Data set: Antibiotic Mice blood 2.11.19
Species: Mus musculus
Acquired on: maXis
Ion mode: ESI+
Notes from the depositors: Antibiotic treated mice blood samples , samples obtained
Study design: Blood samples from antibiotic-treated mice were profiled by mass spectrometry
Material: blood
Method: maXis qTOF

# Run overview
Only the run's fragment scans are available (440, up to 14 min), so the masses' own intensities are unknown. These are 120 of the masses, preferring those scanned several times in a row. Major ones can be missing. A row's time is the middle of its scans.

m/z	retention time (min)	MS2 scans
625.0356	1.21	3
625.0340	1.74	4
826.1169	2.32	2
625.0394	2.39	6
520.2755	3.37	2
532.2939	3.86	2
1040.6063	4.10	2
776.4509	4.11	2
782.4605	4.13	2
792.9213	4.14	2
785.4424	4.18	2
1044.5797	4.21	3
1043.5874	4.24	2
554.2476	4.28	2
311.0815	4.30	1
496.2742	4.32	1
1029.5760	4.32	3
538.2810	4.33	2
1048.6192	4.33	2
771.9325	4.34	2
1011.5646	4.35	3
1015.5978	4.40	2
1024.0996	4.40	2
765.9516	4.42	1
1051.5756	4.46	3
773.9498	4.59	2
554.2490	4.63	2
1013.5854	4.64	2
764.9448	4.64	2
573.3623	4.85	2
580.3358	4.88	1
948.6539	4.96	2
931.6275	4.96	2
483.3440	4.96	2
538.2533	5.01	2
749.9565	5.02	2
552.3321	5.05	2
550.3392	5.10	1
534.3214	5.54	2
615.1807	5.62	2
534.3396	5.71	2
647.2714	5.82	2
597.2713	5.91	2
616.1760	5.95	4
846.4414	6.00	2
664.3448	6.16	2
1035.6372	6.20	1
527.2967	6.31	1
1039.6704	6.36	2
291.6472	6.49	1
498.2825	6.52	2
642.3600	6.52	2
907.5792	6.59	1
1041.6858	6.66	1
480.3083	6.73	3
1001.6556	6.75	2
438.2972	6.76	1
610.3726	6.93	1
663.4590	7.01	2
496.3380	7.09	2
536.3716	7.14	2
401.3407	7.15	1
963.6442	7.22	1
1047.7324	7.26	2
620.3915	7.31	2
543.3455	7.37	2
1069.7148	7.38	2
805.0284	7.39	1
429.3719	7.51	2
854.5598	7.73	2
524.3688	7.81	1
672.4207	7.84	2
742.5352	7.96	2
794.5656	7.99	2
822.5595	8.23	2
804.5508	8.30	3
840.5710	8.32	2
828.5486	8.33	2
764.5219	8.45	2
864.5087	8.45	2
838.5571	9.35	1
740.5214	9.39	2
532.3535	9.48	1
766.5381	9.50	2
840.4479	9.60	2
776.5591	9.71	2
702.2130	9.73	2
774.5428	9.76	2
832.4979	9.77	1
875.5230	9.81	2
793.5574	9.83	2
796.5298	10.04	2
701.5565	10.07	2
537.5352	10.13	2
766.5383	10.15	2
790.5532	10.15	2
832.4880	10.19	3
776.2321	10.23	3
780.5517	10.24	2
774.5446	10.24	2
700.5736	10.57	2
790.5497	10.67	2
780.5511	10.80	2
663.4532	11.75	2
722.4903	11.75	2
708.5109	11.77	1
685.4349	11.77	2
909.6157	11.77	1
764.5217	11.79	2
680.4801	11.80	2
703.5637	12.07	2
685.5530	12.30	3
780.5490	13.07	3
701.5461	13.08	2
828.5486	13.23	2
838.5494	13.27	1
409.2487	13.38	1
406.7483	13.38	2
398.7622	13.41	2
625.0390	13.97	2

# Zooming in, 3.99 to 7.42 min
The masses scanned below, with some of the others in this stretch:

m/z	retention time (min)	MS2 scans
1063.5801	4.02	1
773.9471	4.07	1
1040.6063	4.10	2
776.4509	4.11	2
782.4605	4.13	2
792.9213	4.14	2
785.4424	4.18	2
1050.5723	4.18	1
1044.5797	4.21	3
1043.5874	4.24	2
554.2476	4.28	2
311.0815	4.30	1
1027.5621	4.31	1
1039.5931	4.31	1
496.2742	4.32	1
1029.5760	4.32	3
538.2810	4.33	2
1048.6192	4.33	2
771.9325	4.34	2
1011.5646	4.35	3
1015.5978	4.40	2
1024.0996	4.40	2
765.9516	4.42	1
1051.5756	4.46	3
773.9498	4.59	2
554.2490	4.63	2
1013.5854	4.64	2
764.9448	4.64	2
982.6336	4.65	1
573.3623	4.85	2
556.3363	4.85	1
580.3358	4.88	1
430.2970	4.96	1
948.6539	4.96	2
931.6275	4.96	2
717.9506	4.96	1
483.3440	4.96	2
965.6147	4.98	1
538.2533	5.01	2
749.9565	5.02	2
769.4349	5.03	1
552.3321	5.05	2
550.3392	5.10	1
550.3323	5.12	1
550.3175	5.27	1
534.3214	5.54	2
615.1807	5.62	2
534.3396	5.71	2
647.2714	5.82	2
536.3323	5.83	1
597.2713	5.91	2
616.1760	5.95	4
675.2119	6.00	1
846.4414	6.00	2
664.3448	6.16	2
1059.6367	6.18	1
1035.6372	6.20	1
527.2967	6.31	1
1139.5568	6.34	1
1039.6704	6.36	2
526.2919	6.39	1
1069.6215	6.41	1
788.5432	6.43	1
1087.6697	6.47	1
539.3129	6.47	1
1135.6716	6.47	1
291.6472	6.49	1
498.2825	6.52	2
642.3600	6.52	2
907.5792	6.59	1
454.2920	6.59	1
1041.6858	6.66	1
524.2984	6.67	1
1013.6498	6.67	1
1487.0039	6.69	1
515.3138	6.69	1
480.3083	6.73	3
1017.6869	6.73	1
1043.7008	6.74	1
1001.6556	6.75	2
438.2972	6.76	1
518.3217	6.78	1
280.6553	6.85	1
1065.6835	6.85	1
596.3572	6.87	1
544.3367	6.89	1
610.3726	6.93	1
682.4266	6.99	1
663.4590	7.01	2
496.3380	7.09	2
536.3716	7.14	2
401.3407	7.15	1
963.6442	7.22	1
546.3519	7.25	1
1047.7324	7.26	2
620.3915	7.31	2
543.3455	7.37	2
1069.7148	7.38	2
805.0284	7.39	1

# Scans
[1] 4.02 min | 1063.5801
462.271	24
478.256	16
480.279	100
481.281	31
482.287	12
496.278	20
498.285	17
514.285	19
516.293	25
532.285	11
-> Ion formula probably C52H91N2O16S2+. Another ion of the same compound would help confirm this.

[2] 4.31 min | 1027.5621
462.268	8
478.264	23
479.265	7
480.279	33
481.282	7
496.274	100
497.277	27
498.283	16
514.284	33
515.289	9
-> Ion formula probably C52H87N2O14S2+. Another ion of the same compound would help confirm this.

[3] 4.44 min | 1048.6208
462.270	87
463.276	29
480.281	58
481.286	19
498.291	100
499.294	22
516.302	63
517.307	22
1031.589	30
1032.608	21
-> Ion formula probably C52H94N3O14S2+. Another ion of the same compound would help confirm this.
Assigned peaks: m/z 1031.589 C52H91N2O14S2+ (loss of NH3)

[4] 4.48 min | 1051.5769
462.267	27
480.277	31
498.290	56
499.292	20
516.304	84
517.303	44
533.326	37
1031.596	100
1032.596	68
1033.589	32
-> Ion formula probably C54H89N2O14P2+. This spectrum alone may not be enough to confirm it.

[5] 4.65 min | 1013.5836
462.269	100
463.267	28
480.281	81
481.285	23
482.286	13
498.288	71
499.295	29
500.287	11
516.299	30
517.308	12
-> Ion formula probably C52H89N2O13S2+. Another ion of the same compound would help confirm this.

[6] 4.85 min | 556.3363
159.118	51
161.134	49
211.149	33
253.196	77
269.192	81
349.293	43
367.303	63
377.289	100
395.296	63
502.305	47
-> Ion C29H50NO7S+, likely [M+H]+ of C29H49NO7S; structure open. Likely class: Steroids and steroid derivatives.
Possible structures for C29H49NO7S [M+H]+ (probability): CC(=CCCC(C)C1CCC2C3C(O)C(O)C4CC(O)CCC4(C)C3CCC12C)C(=O)NCCS(=O)(=O)O (in silico): 7% | CC(CCCC(C)C1CCC2C3C(=O)CC4CC(O)CCC4(C)C3CC(O)C12C)C(=O)NCCS(=O)(=O)O (in silico): 3% | other: 90%
Assigned peaks: m/z 367.303 C23H43OS+ | m/z 269.192 C16H29OS+

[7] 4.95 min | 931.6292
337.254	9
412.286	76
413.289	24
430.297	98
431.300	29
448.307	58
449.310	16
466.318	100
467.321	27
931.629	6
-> The ion is C52H87N2O12+.
Assigned peaks: m/z 931.629 precursor | m/z 337.254 C24H33O+

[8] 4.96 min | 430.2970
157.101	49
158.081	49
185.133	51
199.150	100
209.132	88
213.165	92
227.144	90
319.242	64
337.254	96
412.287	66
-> The ion is C26H40NO4+. Likely class: Steroids and steroid derivatives.
Assigned peaks: m/z 337.254 C24H33O+ (loss of C2H7NO3) | m/z 319.242 C24H31+ | m/z 209.132 C16H17+ | m/z 185.133 C14H17+ | m/z 158.081 C7H12NO3+ | m/z 157.101 C12H13+

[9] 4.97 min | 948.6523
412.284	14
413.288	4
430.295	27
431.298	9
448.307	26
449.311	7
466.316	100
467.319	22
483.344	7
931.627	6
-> Tentatively glycocholic acid, CC(CCC(=O)NCC(=O)O)C1CCC2C3C(O)CC4CC(O)CCC4(C)C3CC(O)C12C (C26H43NO6, [2M+NH4]+). Another ion of the same compound would help confirm this.
Assigned peaks: m/z 931.627 C52H87N2O12+ (loss of NH3) | m/z 448.307 C26H42NO5+ | m/z 430.295 C26H40NO4+ | m/z 412.284 C26H38NO3+

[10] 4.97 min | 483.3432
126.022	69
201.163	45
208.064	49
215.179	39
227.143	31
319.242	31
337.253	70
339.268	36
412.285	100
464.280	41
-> [M+NH4]+ of C26H43NO6; probably glycocholic acid, CC(CCC(=O)NCC(=O)O)C1CCC2C3C(O)CC4CC(O)CCC4(C)C3CC(O)C12C or a near isomer. Likely class: Steroids and steroid derivatives.
Possible structures for C26H43NO6 [M+NH4]+ (probability): glycocholic acid, CC(CCC(=O)NCC(=O)O)C1CCC2C3C(O)CC4CC(O)CCC4(C)C3CC(O)C12C: 11% | glycohyocholic acid, CC(CCC(=O)NCC(=O)O)C1CCC2C3C(O)C(O)C4CC(O)CCC4(C)C3CCC12C: 4% | CC(CCC(=O)NCC(=O)O)C1CCC2C3CC(O)C4CC(O)CCC4(C)C3CC(O)C12C: 4% | other: 81%
Assigned peaks: m/z 412.285 C26H38NO3+ | m/z 339.268 C24H35O+ | m/z 337.253 C24H33O+ | m/z 319.242 C24H31+ | m/z 227.143 C16H19O+ | m/z 215.179 C16H23+ | m/z 201.163 C15H21+

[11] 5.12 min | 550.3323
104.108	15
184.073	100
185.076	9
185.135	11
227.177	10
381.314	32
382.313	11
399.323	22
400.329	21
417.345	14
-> Small ions: 104.108 C5H14NO+. Often a marker: 104.108 (choline); isomers are possible. Tentative formulas, best first: C29H48N3O5S+, score 0.10.

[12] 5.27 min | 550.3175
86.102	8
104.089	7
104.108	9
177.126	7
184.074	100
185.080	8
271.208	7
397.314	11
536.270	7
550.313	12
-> Ion C26H49NO9P+, likely [M+H]+ of C26H48NO9P; structure open. Likely class: Glycerophospholipids. This scan alone may not settle the call.
Assigned peaks: m/z 550.313 precursor | m/z 177.126 C12H17O+

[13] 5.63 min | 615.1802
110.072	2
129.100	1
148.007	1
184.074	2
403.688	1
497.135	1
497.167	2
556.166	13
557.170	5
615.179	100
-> Unknown.

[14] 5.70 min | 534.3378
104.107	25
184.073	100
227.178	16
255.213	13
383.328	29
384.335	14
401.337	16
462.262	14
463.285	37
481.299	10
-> Small ions: 104.107 C5H14NO+. Often a marker: 104.107 (choline); isomers are possible.

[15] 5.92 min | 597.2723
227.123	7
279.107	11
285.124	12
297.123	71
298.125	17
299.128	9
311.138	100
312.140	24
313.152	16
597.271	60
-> Ion C34H37N4O6+, likely [M+H]+ of C34H36N4O6; structure open. Likely class: Tetrapyrroles and derivatives. This scan alone may not settle the call.
Assigned peaks: m/z 597.271 precursor | m/z 311.138 C18H19N2O3+ | m/z 297.123 C17H17N2O3+ | m/z 279.107 C12H15N4O4+ | m/z 227.123 C7H19N2O6+

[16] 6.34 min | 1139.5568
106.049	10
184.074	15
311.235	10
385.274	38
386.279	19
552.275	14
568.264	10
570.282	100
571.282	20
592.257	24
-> The ion is C56H89N2O18P2+. Another ion of the same compound would help confirm this. Much of the strong signal is not assigned to this ion.

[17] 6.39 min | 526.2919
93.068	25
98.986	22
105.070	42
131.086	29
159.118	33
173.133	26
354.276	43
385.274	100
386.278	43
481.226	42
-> The ion is C27H45NO7P+. Likely class: Glycerophospholipids.
Assigned peaks: m/z 385.274 C25H37O3+ | m/z 173.133 C13H17+ | m/z 131.086 C10H11+ | m/z 105.070 C8H9+ | m/z 93.068 C7H9+

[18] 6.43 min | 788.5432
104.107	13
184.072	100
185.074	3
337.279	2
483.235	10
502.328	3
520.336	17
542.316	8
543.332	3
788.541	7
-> Ion C42H79NO10P+, likely [M+H]+ of C42H78NO10P; structure open. Likely class: Glycerophospholipids.
Assigned peaks: m/z 788.541 precursor | m/z 520.336 C26H51NO7P+ | m/z 483.235 C21H40O10P+ | m/z 104.107 C5H14NO+

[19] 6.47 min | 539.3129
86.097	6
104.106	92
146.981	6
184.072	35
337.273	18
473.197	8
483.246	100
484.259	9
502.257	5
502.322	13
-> Ion formula probably C24H48N2O9P+. Another ion of the same compound would help confirm this.
Assigned peaks: m/z 483.246 C20H40N2O9P+ (loss of C4H8) | m/z 337.273 C21H37O3+ | m/z 104.106 C5H14NO+ | m/z 86.097 C5H12N+

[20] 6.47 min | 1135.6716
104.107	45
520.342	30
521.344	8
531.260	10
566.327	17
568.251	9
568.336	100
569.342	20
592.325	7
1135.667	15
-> The ion is C60H101N2O14P2+. Much of the strong signal is not assigned to this ion.

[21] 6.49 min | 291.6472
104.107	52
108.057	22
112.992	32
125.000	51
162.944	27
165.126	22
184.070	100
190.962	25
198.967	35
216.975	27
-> Unknown.

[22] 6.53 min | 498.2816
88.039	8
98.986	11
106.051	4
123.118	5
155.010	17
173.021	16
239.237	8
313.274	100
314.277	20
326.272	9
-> Likely the lipid LPS 16:0 (C22H44NO9P, [M+H]+).
Assigned peaks: m/z 313.274 C19H37O3+ | m/z 239.237 C16H31O+ | m/z 173.021 C3H10O6P+ | m/z 155.010 C3H8O5P+ | m/z 106.051 C3H8NO3+ | m/z 88.039 C3H6NO2+

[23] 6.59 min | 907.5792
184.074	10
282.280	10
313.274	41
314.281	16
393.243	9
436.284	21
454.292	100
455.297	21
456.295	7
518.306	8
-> The ion is C42H89N2O14P2+.
Assigned peaks: m/z 518.306 C22H49NO10P+ | m/z 282.280 C18H36NO+

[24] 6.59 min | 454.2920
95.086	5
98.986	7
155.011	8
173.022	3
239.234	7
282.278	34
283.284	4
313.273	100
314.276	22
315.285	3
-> Fragments are those of a lysophosphatidylethanolamine. Mass fits LPE 16:0, C21H44NO7P, as [M+H]+. The spectrum gives chain length, not branching or attachment site.
Assigned peaks: m/z 313.273 C19H37O3+ | m/z 282.278 C18H36NO+ | m/z 155.011 C3H8O5P+ | m/z 95.086 C7H11+

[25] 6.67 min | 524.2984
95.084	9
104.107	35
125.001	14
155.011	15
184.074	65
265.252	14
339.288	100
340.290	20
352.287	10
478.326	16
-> Likely the lipid LPS 18:1 (C24H46NO9P, [M+H]+). This scan alone may not settle the call.
Assigned peaks: m/z 339.288 C21H39O3+ | m/z 265.252 C18H33O+ | m/z 104.107 C5H14NO+ | m/z 95.084 C7H11+

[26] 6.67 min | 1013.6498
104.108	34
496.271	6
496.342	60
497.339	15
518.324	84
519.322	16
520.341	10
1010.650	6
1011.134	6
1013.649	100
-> The ion is C48H100N2NaO14P2+.
Assigned peaks: m/z 1013.649 precursor | m/z 104.108 C5H14NO+

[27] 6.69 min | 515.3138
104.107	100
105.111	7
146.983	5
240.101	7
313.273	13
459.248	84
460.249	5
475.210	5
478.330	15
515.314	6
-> Precursor loses C4H8 to 459.248. Small ions: 104.107 C5H14NO+. Often a marker: 104.107 (choline); isomers are possible.

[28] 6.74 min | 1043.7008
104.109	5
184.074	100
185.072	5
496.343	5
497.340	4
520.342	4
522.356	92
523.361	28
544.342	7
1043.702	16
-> The ion is C52H105N2O14P2+. Much of the strong signal is not assigned to this ion.

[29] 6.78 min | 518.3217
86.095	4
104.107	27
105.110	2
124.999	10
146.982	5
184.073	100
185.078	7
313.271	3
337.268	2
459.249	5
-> Ion C26H49NO7P+, likely [M+H]+ of C26H48NO7P; structure open. Likely class: Glycerophospholipids.
Assigned peaks: m/z 459.249 C23H40O7P+ (loss of C3H9N) | m/z 124.999 C2H6O4P+ | m/z 104.107 C5H14NO+

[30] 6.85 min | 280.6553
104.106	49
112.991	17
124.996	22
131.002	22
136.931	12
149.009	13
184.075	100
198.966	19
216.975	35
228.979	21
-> Not annotated.

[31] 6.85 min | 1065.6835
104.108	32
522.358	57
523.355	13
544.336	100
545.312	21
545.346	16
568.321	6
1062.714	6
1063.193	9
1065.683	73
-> The ion is C52H104N2NaO14P2+. Much of the strong signal is not assigned to this ion.

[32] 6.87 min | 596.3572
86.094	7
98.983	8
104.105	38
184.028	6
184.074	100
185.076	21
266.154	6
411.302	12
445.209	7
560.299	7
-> Ion C28H55NO10P+, likely [M+H]+ of C28H54NO10P; structure open. Likely class: Glycerophospholipids.
Possible structures for C28H54NO10P [M+H]+ (probability): CCCCCC(O)C=CC1C(O)CC(O)C1CCCCCCC(=O)OC(CO)COP(=O)([O-])OCC[N+](C)(C)C (in silico): 16% | other: 84%
Assigned peaks: m/z 411.302 C24H44O3P+ | m/z 266.154 C18H20NO+ | m/z 98.983 H4O4P+

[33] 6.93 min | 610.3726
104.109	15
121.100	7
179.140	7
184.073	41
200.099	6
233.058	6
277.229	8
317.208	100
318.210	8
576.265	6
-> Tentatively the lipid PC 21:1;O2 (C29H56NO10P, [M+H]+). This scan alone may not settle the call.
Assigned peaks: m/z 317.208 C20H29O3+ | m/z 121.100 C9H13+

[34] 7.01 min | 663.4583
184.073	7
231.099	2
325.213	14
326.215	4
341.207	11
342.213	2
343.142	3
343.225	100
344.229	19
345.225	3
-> Ion formula probably C40H64NaO6+. This scan alone may not settle the call.

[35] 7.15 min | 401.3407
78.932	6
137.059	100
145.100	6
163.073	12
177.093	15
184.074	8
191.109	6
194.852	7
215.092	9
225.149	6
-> The ion is C27H45O2+. Likely class: Prenol lipids. This scan alone may not settle the call.
Assigned peaks: m/z 145.100 C11H13+ | m/z 137.059 C8H9O2+

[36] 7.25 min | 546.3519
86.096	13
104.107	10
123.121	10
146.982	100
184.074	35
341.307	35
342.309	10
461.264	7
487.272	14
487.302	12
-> Likely the lipid LPC 18:0 (C26H54NO7P, [M+Na]+).
Assigned peaks: m/z 461.264 C21H43NaO7P+ (loss of C5H11N) | m/z 146.982 C2H5NaO4P+ | m/z 104.107 C5H14NO+ | m/z 86.096 C5H12N+

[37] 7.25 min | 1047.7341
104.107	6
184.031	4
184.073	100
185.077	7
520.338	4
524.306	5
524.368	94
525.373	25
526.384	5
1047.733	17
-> Comes out with scan 36, and the two masses fit one molecule, C26H54NO7P, as [M+Na]+ there and [2M+H]+ here. So this ion is probably C52H109N2O14P2+.

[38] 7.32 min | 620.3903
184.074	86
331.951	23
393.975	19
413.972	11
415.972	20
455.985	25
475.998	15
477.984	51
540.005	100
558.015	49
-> Ion formula probably C31H59NO9P+. Much of the strong signal is not assigned to this ion.

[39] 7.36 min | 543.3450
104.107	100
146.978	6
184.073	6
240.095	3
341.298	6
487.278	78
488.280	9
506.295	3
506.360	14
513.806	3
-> Precursor loses C4H8 to 487.278. Small ions: 104.107 C5H14NO+. Often a marker: 104.107 (choline); isomers are possible.

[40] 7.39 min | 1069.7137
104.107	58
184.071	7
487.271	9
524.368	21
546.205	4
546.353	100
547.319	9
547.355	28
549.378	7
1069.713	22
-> The ion is C52H108N2NaO14P2+. Much of the strong signal is not assigned to this ion.

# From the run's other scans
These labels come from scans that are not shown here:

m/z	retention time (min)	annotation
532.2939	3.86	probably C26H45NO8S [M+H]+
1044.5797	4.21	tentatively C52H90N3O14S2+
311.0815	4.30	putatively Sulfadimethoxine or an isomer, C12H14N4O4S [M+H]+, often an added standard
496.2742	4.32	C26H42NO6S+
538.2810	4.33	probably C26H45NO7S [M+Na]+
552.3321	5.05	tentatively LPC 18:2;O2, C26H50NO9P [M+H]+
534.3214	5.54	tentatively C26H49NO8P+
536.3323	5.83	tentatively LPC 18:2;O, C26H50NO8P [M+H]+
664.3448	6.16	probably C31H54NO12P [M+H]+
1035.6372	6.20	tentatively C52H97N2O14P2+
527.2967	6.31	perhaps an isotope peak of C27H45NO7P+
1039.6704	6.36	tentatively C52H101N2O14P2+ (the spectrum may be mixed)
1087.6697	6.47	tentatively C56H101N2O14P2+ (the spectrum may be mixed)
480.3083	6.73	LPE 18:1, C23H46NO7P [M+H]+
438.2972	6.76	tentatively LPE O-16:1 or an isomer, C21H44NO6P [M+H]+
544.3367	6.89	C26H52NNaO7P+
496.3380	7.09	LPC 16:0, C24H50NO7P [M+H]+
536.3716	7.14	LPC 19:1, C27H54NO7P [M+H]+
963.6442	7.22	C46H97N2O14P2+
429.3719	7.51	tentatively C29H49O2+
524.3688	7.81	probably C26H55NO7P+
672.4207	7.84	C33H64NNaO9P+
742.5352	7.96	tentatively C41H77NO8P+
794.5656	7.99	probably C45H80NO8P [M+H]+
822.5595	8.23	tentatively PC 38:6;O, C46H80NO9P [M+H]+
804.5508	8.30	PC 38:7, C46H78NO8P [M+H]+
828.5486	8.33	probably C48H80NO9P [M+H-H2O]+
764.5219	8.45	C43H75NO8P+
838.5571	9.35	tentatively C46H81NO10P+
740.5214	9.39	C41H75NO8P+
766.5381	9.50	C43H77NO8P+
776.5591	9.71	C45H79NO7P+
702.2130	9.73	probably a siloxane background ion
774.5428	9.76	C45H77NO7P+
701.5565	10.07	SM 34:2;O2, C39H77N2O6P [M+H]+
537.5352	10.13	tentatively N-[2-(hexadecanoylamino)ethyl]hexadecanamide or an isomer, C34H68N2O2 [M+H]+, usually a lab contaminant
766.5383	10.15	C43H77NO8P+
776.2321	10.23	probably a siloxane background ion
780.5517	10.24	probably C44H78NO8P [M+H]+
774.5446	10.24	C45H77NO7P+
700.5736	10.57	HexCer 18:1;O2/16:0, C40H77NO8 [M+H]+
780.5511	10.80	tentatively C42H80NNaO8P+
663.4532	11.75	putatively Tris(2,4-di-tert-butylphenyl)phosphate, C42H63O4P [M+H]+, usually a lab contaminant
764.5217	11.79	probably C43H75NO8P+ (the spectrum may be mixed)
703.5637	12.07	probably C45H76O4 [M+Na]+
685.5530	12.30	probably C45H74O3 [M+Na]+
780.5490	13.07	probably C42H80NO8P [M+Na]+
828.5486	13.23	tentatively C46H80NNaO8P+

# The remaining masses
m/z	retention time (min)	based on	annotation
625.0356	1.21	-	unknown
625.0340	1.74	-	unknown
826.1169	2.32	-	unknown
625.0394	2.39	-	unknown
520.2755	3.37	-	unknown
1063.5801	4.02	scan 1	tentatively C52H91N2O16S2+
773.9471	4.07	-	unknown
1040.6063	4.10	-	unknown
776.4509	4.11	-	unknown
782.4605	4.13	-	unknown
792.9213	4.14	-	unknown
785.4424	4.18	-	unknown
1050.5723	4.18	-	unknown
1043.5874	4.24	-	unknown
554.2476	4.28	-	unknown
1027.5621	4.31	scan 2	tentatively C52H87N2O14S2+
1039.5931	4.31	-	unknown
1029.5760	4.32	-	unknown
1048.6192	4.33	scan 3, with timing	probably [2M+NH4]+ of the molecule that gives 538.2810 (C26H45NO7S)
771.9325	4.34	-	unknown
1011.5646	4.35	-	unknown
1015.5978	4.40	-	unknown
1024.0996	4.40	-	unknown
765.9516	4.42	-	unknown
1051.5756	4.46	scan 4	tentatively C54H89N2O14P2+
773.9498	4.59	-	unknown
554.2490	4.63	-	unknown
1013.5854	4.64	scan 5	tentatively C52H89N2O13S2+
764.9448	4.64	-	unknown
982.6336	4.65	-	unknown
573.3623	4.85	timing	probably [M+NH4]+ of the molecule that gives 556.3363 (C29H49NO7S)
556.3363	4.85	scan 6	probably C29H49NO7S [M+H]+
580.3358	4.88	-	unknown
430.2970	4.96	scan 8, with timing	probably [M+H-2H2O]+ of the molecule that gives 483.3440 (likely glycocholic acid or an isomer)
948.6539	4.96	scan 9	tentatively glycocholic acid, C26H43NO6 [2M+NH4]+
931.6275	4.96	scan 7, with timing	probably [2M+H]+ of the molecule that gives 483.3440 (likely glycocholic acid or an isomer)
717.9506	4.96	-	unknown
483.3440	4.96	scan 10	likely glycocholic acid or an isomer, C26H43NO6 [M+NH4]+
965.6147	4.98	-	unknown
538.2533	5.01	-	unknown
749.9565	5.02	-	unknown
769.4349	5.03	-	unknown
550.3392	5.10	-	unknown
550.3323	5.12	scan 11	unknown
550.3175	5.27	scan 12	probably C26H48NO9P [M+H]+
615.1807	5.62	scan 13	unknown
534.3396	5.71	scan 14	unknown
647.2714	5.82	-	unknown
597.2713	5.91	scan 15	probably C34H36N4O6 [M+H]+
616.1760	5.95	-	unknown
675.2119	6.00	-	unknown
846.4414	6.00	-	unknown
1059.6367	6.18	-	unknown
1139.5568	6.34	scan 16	probably C56H89N2O18P2+ (the spectrum may be mixed)
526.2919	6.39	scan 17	C27H45NO7P+
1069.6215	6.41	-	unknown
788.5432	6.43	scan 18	probably C42H78NO10P [M+H]+
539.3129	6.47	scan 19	tentatively C24H48N2O9P+
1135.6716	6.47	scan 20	probably C60H101N2O14P2+ (the spectrum may be mixed)
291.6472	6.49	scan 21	unknown
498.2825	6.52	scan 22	likely LPS 16:0, C22H44NO9P [M+H]+
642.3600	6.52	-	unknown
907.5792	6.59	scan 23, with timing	probably [2M+H]+ of the molecule that gives 454.2920 (LPE 16:0)
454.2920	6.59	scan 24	LPE 16:0, C21H44NO7P [M+H]+
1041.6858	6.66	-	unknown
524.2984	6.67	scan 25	likely LPS 18:1, C24H46NO9P [M+H]+
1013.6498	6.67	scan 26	C48H100N2NaO14P2+
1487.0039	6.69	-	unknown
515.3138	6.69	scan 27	unknown
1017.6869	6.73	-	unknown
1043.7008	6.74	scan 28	probably C52H105N2O14P2+ (the spectrum may be mixed)
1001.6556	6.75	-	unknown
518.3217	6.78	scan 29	probably C26H48NO7P [M+H]+
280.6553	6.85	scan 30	unknown
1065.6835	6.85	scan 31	probably C52H104N2NaO14P2+ (the spectrum may be mixed)
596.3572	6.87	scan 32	probably C28H54NO10P [M+H]+
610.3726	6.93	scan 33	tentatively PC 21:1;O2, C29H56NO10P [M+H]+
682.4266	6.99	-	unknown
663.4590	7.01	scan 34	tentatively C40H64NaO6+
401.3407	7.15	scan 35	probably C27H45O2+
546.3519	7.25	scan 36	likely LPC 18:0, C26H54NO7P [M+Na]+
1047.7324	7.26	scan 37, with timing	probably [2M+H]+ of the molecule that gives 546.3519 (likely LPC 18:0)
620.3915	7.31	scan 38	tentatively C31H59NO9P+ (the spectrum may be mixed)
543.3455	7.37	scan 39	unknown
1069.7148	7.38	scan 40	probably C52H108N2NaO14P2+ (the spectrum may be mixed)
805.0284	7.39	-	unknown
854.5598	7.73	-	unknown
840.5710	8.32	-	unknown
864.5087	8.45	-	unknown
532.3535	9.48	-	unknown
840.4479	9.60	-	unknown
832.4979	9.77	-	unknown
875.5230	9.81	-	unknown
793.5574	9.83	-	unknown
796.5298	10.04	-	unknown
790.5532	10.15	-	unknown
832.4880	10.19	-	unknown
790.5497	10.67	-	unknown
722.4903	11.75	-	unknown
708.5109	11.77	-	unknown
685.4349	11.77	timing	probably [M+Na]+ of the molecule that gives 663.4532 (putatively Tris(2,4-di-tert-butylphenyl)phosphate), usually a lab contaminant
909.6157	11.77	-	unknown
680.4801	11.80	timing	probably [M+NH4]+ of the molecule that gives 663.4532 (putatively Tris(2,4-di-tert-butylphenyl)phosphate), usually a lab contaminant
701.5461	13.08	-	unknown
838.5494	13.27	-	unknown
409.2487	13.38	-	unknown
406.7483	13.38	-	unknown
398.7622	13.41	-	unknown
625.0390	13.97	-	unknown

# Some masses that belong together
- At 4.33 min, 2 masses probably come from one molecule, C26H45NO7S: 538.2810 [M+Na]+ and 1048.6192 [2M+NH4]+.
- At 4.85 min, 2 masses probably come from one molecule, C29H49NO7S: 556.3363 [M+H]+ and 573.3623 [M+NH4]+.
- At 4.96 min, 3 masses probably come from one molecule, likely glycocholic acid or an isomer (C26H43NO6): 483.3440 [M+NH4]+, 430.2970 [M+H-2H2O]+ and 931.6275 [2M+H]+.
- At 6.59 min, 2 masses probably come from one molecule, LPE 16:0 (C21H44NO7P): 454.2920 [M+H]+ and 907.5792 [2M+H]+.
- At 7.25 min, 2 masses probably come from one molecule, likely LPC 18:0 (C26H54NO7P): 546.3519 [M+Na]+ and 1047.7324 [2M+H]+.
- At 11.75 min, 3 masses probably come from one molecule, putatively Tris(2,4-di-tert-butylphenyl)phosphate (C42H63O4P), usually a lab contaminant: 663.4532 [M+H]+, 685.4349 [M+Na]+ and 680.4801 [M+NH4]+.